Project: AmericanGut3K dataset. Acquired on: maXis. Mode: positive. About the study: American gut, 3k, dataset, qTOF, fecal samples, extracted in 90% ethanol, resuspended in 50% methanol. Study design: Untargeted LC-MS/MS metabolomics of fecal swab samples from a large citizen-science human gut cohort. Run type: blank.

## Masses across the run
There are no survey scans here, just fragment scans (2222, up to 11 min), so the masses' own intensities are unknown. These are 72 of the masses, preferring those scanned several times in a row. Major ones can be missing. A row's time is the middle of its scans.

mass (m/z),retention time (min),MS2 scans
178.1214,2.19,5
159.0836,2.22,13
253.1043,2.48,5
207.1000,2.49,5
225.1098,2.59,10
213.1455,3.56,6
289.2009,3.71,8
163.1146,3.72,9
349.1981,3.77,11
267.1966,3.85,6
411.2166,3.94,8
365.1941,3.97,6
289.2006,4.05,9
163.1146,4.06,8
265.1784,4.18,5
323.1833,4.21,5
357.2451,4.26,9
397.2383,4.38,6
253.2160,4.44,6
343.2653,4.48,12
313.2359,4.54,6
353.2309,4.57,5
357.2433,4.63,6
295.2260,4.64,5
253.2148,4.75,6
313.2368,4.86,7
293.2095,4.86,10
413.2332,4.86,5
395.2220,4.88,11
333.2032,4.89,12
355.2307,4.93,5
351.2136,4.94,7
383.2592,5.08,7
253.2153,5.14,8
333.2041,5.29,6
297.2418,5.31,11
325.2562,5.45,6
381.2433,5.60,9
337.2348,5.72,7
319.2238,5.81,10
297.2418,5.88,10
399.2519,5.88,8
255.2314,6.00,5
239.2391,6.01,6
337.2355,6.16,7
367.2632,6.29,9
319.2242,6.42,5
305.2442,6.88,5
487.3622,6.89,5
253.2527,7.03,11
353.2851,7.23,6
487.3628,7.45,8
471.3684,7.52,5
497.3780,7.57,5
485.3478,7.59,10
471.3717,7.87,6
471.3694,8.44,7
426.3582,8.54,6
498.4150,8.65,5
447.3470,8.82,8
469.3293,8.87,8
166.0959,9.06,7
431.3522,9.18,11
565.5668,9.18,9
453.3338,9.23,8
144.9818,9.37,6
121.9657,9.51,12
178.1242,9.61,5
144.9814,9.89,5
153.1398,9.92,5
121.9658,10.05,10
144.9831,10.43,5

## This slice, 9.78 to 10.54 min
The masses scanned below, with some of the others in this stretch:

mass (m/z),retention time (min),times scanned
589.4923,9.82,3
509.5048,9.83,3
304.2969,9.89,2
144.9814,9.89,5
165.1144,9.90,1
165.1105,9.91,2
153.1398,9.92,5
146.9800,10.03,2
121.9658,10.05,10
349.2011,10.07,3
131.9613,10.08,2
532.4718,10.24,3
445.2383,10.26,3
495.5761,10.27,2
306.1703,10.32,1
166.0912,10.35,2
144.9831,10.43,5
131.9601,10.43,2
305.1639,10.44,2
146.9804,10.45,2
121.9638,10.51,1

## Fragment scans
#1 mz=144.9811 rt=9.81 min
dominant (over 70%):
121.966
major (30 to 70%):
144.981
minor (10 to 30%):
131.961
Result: Likely inorganic or metal-containing ion.

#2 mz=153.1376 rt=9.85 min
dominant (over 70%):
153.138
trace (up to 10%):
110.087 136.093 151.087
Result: Best ion formula, uncertain: C9H17N2+. A better scan would help confirm this.

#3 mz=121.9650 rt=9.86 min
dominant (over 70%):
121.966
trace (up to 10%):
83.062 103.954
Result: Likely inorganic or metal-containing ion. A better scan would help confirm this.

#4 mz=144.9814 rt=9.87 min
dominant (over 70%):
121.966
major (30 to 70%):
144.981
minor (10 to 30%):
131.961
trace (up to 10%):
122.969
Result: Likely inorganic or metal-containing ion.

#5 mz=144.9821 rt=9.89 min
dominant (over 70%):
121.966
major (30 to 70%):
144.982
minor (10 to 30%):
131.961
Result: Likely inorganic or metal-containing ion.

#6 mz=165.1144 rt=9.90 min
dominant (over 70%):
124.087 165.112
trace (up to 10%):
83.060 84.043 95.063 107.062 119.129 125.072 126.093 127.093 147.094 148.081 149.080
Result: Best ion formula, uncertain: C8H13N4+. A better scan would help confirm this.
Annotated peaks:
- 83.060 C4H7N2+ (C4H6N2 lost)
- 124.087 C6H10N3+ (C2H3N lost)
- 165.112 precursor

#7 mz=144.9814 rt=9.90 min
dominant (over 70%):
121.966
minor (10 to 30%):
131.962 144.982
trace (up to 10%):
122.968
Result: Likely inorganic or metal-containing ion.

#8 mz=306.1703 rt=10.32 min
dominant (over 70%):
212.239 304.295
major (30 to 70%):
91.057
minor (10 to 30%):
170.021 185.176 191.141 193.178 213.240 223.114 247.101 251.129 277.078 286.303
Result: Best ion formula, uncertain: C17H24NO4+. This spectrum alone may not be enough to confirm it.

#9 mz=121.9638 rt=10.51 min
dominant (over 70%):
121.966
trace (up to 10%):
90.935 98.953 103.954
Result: Likely inorganic or metal-containing ion. A better scan would help confirm this.

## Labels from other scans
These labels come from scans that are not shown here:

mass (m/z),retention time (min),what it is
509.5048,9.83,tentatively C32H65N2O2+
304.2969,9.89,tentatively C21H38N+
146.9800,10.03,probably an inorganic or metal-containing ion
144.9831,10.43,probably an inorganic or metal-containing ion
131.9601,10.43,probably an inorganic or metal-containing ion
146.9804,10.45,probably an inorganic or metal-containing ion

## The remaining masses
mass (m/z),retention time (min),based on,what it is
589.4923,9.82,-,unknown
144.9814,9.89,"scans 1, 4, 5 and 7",probably an inorganic or metal-containing ion
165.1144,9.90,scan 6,tentatively C8H13N4+
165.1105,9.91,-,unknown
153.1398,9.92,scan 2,tentatively C9H17N2+
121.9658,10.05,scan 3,probably an inorganic or metal-containing ion
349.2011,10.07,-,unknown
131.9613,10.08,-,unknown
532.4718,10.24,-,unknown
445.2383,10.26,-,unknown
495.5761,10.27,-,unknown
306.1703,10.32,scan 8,tentatively C17H24NO4+
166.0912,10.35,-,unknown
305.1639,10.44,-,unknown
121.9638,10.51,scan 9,probably an inorganic or metal-containing ion